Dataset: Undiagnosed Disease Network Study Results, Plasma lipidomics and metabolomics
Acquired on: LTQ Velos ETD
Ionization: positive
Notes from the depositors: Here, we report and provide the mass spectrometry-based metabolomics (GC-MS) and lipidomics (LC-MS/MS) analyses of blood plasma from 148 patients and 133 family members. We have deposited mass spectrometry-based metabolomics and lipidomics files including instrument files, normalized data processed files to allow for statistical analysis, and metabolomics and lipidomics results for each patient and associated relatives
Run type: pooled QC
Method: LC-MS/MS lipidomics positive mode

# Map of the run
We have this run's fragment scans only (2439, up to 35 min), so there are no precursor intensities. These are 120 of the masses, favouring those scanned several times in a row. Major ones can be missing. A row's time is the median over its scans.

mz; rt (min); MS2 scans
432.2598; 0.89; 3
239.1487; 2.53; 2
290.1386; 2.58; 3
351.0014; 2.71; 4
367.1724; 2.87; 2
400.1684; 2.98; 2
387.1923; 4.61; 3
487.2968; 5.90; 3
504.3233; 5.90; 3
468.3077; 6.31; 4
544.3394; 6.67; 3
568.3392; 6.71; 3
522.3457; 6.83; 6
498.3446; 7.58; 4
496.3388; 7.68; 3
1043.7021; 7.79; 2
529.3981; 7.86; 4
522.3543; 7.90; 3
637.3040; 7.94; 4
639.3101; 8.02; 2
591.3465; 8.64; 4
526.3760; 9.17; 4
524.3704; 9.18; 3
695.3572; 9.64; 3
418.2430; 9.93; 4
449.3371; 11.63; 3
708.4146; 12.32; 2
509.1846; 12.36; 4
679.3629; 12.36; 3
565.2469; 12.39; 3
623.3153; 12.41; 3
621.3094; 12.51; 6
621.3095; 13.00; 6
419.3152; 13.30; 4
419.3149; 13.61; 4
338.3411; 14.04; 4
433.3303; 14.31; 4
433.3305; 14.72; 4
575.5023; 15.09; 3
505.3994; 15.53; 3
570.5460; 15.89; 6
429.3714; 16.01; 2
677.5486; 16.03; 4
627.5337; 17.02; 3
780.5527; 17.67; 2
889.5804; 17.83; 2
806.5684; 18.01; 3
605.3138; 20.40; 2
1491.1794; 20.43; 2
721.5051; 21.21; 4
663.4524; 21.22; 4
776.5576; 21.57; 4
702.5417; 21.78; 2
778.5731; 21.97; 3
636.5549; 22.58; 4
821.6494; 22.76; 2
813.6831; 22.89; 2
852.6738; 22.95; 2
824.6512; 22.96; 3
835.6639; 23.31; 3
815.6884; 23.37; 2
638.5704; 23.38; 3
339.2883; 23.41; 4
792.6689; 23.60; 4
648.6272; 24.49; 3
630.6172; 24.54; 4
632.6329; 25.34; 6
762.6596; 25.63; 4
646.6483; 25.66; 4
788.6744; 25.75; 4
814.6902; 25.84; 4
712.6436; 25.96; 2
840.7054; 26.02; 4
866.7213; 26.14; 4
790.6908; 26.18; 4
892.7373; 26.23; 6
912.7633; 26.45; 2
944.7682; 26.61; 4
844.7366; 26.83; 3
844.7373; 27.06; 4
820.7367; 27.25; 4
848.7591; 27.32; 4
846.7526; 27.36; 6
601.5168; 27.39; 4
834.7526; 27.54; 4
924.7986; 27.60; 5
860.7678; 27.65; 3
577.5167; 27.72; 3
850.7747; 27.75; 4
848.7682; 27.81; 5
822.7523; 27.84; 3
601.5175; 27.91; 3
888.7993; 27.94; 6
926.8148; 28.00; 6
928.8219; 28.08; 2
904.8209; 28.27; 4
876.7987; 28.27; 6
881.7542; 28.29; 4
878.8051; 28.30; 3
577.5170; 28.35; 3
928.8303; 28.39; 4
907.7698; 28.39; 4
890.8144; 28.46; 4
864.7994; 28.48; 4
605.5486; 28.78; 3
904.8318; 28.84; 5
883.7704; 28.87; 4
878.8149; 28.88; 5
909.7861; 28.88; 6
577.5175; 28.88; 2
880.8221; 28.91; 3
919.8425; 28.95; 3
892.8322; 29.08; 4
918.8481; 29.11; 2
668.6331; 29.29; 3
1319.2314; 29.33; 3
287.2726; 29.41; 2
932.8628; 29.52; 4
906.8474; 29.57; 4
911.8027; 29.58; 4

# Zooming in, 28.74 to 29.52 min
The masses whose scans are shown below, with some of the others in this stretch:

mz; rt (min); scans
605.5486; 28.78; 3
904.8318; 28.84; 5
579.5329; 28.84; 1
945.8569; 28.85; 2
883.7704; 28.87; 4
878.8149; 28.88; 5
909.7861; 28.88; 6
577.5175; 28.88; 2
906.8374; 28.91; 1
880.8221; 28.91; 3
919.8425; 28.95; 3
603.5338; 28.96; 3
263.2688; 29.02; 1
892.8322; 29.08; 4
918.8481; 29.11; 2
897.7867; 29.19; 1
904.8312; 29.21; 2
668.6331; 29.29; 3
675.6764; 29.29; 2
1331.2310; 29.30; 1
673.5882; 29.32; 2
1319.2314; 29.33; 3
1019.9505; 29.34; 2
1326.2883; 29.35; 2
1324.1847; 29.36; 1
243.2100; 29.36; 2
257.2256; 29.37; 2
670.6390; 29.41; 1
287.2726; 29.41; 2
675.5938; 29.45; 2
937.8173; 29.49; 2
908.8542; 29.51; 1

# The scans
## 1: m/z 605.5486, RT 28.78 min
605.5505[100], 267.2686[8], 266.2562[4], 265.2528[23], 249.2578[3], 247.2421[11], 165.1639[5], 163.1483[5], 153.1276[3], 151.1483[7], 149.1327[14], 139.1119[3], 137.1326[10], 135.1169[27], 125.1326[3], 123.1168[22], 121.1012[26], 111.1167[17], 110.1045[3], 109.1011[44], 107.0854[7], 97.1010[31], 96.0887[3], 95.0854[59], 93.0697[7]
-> The ion is C39H73O4+. Confidence 0.96. Likely class: Glycerolipids.
Peak assignments:
- 605.5505 C39H73O4+ (precursor)
- 267.2686 C18H35O+
- 265.2528 C18H33O+
- 249.2578 C18H33+
- 247.2421 C18H31+
- 165.1639 C12H21+
- 163.1483 C12H19+
- 153.1276 C10H17O+
- 151.1483 C11H19+
- 149.1327 C11H17+
- 139.1119 C9H15O+
- 137.1326 C10H17+
- 135.1169 C10H15+
- 125.1326 C9H17+
- 123.1168 C9H15+
- 121.1012 C9H13+
- 111.1167 C8H15+
- 109.1011 C8H13+
- 107.0854 C8H11+
- 97.1010 C7H13+
- 95.0854 C7H11+
- 93.0697 C7H9+

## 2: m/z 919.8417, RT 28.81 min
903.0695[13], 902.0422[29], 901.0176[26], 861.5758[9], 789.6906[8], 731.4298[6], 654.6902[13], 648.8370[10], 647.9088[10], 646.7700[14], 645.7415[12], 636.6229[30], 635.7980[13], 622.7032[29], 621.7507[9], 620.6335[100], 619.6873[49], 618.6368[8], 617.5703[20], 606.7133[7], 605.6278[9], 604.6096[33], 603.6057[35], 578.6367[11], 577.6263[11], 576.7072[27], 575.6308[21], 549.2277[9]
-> Ion formula probably C57H111N2O6+. Another ion of the same compound would help confirm this.

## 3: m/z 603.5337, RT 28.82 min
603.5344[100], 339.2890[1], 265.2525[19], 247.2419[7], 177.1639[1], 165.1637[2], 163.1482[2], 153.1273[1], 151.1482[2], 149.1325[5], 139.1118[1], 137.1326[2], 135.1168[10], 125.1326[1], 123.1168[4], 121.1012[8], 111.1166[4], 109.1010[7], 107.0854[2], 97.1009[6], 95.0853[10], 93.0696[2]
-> The ion is C39H71O4+. Confidence 1.00.
Peak assignments:
- 603.5344 C39H71O4+ (precursor)
- 339.2890 C21H39O3+
- 265.2525 C18H33O+
- 247.2419 C18H31+
- 177.1639 C13H21+
- 165.1637 C12H21+
- 163.1482 C12H19+
- 153.1273 C10H17O+
- 151.1482 C11H19+
- 149.1325 C11H17+
- 139.1118 C9H15O+
- 137.1326 C10H17+
- 135.1168 C10H15+
- 125.1326 C9H17+
- 123.1168 C9H15+
- 121.1012 C9H13+
- 111.1166 C8H15+
- 109.1010 C8H13+
- 107.0854 C8H11+
- 97.1009 C7H13+
- 95.0853 C7H11+
- 93.0696 C7H9+

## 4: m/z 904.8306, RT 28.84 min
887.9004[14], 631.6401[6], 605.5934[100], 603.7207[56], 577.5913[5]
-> The ion is C57H110NO6+. This scan alone may not settle the call.

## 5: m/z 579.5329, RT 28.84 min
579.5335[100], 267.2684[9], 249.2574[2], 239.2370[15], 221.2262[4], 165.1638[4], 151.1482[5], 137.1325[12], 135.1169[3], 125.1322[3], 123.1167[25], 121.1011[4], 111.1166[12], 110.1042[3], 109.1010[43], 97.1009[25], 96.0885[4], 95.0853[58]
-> Ion formula probably C37H71O4+.
Peak assignments:
- 579.5335 C37H71O4+ (precursor)
- 267.2684 C18H35O+
- 249.2574 C18H33+
- 239.2370 C16H31O+
- 221.2262 C16H29+
- 165.1638 C12H21+
- 151.1482 C11H19+
- 137.1325 C10H17+
- 135.1169 C10H15+
- 125.1322 C9H17+
- 123.1167 C9H15+
- 121.1011 C9H13+
- 111.1166 C8H15+
- 109.1010 C8H13+
- 97.1009 C7H13+
- 95.0853 C7H11+

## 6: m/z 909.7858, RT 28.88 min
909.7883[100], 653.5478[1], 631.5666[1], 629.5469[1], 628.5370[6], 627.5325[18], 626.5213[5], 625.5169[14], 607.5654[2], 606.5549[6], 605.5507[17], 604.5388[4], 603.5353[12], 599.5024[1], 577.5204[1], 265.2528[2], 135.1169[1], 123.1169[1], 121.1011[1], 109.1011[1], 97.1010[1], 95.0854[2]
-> Ion C57H106NaO6+, likely [M+Na]+ of C57H106O6; structure open. Confidence 0.96.
Peak assignments:
- 909.7883 C57H106NaO6+ (precursor)
- 653.5478 C41H74NaO4+
- 631.5666 C41H75O4+
- 625.5169 C39H70NaO4+
- 605.5507 C39H73O4+
- 603.5353 C39H71O4+
- 577.5204 C37H69O4+
- 265.2528 C18H33O+
- 135.1169 C10H15+
- 123.1169 C9H15+
- 121.1011 C9H13+
- 109.1011 C8H13+
- 97.1010 C7H13+
- 95.0854 C7H11+

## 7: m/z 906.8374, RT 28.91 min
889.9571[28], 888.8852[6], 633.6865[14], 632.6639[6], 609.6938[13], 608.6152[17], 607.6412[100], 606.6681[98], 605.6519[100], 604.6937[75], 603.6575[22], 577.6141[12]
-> Ion formula probably C57H110NO6+. The selected precursor is its M+2 isotope peak.

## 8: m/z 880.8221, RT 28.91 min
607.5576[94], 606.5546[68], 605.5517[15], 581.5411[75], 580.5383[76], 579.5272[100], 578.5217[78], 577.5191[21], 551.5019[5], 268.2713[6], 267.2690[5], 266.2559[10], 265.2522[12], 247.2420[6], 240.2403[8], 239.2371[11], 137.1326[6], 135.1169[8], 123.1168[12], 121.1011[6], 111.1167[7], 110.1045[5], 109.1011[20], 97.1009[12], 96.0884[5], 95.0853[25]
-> The ion is C55H108NO6+. The selected precursor is its M+2 isotope peak.

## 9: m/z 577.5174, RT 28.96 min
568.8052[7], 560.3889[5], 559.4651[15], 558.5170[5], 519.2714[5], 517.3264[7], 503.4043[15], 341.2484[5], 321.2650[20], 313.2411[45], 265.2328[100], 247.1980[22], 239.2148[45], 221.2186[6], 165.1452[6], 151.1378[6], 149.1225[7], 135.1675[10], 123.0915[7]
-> The ion is C37H69O4+. This scan alone may not settle the call.

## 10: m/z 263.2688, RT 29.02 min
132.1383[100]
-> Ion formula probably C14H35N2O2+. Confidence 0.74.
Peak assignments:
- 132.1383 C7H18NO+

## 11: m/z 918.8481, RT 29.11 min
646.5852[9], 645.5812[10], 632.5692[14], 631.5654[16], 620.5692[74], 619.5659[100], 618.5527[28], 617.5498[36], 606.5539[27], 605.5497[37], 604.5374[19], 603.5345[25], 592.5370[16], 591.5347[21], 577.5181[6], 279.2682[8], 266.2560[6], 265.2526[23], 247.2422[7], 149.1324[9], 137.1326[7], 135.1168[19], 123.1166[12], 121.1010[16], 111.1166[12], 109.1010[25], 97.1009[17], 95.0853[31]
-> Lipid: TG 55:2 (C58H108O6, [M+NH4]+).
Peak assignments:
- 645.5812 C42H77O4+
- 631.5654 C41H75O4+
- 619.5659 C40H75O4+
- 617.5498 C40H73O4+
- 605.5497 C39H73O4+
- 603.5345 C39H71O4+
- 591.5347 C38H71O4+
- 577.5181 C37H69O4+
- 279.2682 C19H35O+
- 265.2526 C18H33O+
- 247.2422 C18H31+
- 149.1324 C11H17+
- 137.1326 C10H17+
- 135.1168 C10H15+
- 123.1166 C9H15+
- 121.1010 C9H13+
- 111.1166 C8H15+
- 109.1010 C8H13+
- 97.1009 C7H13+
- 95.0853 C7H11+

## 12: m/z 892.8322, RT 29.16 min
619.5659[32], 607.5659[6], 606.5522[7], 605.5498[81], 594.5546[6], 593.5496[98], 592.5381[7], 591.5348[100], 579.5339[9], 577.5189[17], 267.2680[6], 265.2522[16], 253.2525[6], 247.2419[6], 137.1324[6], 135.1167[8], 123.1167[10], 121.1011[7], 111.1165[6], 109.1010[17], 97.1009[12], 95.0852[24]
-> Level 3: TG 53:1 | C56H106O6 | [M+NH4]+.
Peak assignments:
- 619.5659 C40H75O4+
- 607.5659 C39H75O4+
- 605.5498 C39H73O4+
- 593.5496 C38H73O4+
- 591.5348 C38H71O4+
- 579.5339 C37H71O4+
- 577.5189 C37H69O4+
- 267.2680 C18H35O+
- 265.2522 C18H33O+
- 253.2525 C17H33O+
- 247.2419 C18H31+
- 137.1324 C10H17+
- 135.1167 C10H15+
- 123.1167 C9H15+
- 121.1011 C9H13+
- 111.1165 C8H15+
- 109.1010 C8H13+
- 97.1009 C7H13+
- 95.0852 C7H11+

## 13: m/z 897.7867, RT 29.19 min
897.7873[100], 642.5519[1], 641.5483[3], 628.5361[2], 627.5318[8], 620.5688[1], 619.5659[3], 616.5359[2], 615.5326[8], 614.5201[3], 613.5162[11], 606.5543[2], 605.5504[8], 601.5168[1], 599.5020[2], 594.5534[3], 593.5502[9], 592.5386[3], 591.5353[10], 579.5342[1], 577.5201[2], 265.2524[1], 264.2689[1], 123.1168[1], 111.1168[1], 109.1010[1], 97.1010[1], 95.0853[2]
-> Ion C56H106NaO6+, likely [M+Na]+ of C56H106O6; structure open. Confidence 0.82.
Peak assignments:
- 897.7873 C56H106NaO6+ (precursor)
- 641.5483 C40H74NaO4+
- 627.5318 C39H72NaO4+
- 613.5162 C38H70NaO4+
- 605.5504 C39H73O4+
- 599.5020 C37H68NaO4+
- 591.5353 C38H71O4+
- 577.5201 C37H69O4+
- 265.2524 C18H33O+
- 123.1168 C9H15+
- 111.1168 C8H15+
- 109.1010 C8H13+
- 97.1010 C7H13+
- 95.0853 C7H11+

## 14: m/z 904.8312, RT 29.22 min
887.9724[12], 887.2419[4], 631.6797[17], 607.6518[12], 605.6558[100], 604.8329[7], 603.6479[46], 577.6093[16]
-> Ion formula probably C57H110NO6+. This scan alone may not settle the call.

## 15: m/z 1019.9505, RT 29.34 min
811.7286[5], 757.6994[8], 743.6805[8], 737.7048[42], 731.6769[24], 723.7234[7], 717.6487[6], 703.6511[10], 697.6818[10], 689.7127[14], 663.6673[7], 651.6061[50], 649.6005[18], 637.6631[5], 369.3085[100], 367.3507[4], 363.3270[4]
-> Ion formula probably C72H123O2+. This scan alone may not settle the call. Some main peaks are unassigned, so the spectrum may be mixed.

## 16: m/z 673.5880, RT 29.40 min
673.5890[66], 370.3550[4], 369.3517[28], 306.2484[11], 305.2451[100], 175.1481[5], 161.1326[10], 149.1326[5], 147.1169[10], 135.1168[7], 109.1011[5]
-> Ion C45H78NaO2+, likely [M+Na]+ of C45H78O2; structure open. Confidence 0.97. Likely class: Steroids and steroid derivatives.
Peak assignments:
- 673.5890 C45H78NaO2+ (precursor)
- 369.3517 C27H45+
- 305.2451 C18H34NaO2+
- 175.1481 C13H19+
- 161.1326 C12H17+
- 149.1326 C11H17+
- 147.1169 C11H15+
- 135.1168 C10H15+
- 109.1011 C8H13+

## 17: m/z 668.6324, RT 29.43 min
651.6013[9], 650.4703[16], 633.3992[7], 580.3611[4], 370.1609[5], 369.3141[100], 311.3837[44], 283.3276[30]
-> Comes out with scan 16, and the two masses fit one molecule, C45H78O2, as [M+Na]+ there and [M+NH4]+ here. Lipid CE 18:1 (C45H78O2, [M+NH4]+); chains and positions are not fixed. This scan alone may not settle the call. Confidence 0.93.
Peak assignments:
- 369.3141 C26H41O+

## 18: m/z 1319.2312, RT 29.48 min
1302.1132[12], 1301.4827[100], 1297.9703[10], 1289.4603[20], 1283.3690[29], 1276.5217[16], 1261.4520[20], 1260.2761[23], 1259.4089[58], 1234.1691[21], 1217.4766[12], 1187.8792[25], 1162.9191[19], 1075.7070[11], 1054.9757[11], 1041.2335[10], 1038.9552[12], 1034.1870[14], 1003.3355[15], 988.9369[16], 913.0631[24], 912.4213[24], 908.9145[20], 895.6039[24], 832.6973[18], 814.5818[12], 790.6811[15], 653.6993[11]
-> Ion formula probably C90H160NO4+. Another ion of the same compound would help confirm this.

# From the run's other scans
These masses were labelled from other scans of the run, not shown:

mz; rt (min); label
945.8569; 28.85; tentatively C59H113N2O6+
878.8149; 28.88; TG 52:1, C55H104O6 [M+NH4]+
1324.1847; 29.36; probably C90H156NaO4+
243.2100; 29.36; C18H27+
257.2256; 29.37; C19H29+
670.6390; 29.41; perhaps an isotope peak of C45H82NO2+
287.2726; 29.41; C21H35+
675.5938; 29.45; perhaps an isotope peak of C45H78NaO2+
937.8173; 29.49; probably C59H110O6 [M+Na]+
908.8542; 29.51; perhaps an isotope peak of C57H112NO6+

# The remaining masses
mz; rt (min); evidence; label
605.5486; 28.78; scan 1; C39H73O4+
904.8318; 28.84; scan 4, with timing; probably [M+NH4]+ of the molecule that gives 909.7861 (C57H106O6)
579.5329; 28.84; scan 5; tentatively C37H71O4+
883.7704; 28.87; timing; probably [M+Na]+ of the molecule that gives 878.8149 (TG 52:1)
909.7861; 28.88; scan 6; probably C57H106O6 [M+Na]+
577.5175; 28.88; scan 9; probably C37H69O4+
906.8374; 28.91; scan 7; perhaps an isotope peak of C57H110NO6+
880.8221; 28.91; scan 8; perhaps an isotope peak of C55H108NO6+
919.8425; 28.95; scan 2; tentatively C57H111N2O6+
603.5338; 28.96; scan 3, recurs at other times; C39H71O4+ (perhaps background, or a peak's tail)
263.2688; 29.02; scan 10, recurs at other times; tentatively C14H35N2O2+ (perhaps background, or a peak's tail)
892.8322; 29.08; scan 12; TG 53:1, C56H106O6 [M+NH4]+
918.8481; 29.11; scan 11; TG 55:2, C58H108O6 [M+NH4]+
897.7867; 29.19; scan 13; probably C56H106O6 [M+Na]+
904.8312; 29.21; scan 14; tentatively C57H110NO6+
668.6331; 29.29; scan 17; likely CE 18:1, C45H78O2 [M+NH4]+
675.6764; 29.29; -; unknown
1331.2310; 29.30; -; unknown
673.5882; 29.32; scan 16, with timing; probably [M+Na]+ of the molecule that gives 668.6331 (likely CE 18:1)
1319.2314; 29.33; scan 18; tentatively C90H160NO4+
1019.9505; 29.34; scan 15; tentatively C72H123O2+ (the spectrum may be mixed)
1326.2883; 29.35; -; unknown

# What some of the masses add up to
- At 28.88 min, 2 masses probably come from one molecule, TG 52:1 (C55H104O6): 878.8149 [M+NH4]+ and 883.7704 [M+Na]+.
- At 28.88 min, 2 masses probably come from one molecule, C57H106O6: 909.7861 [M+Na]+ and 904.8318 [M+NH4]+.
- At 29.29 min, 2 masses probably come from one molecule, likely CE 18:1 (C45H78O2): 668.6331 [M+NH4]+ and 673.5882 [M+Na]+.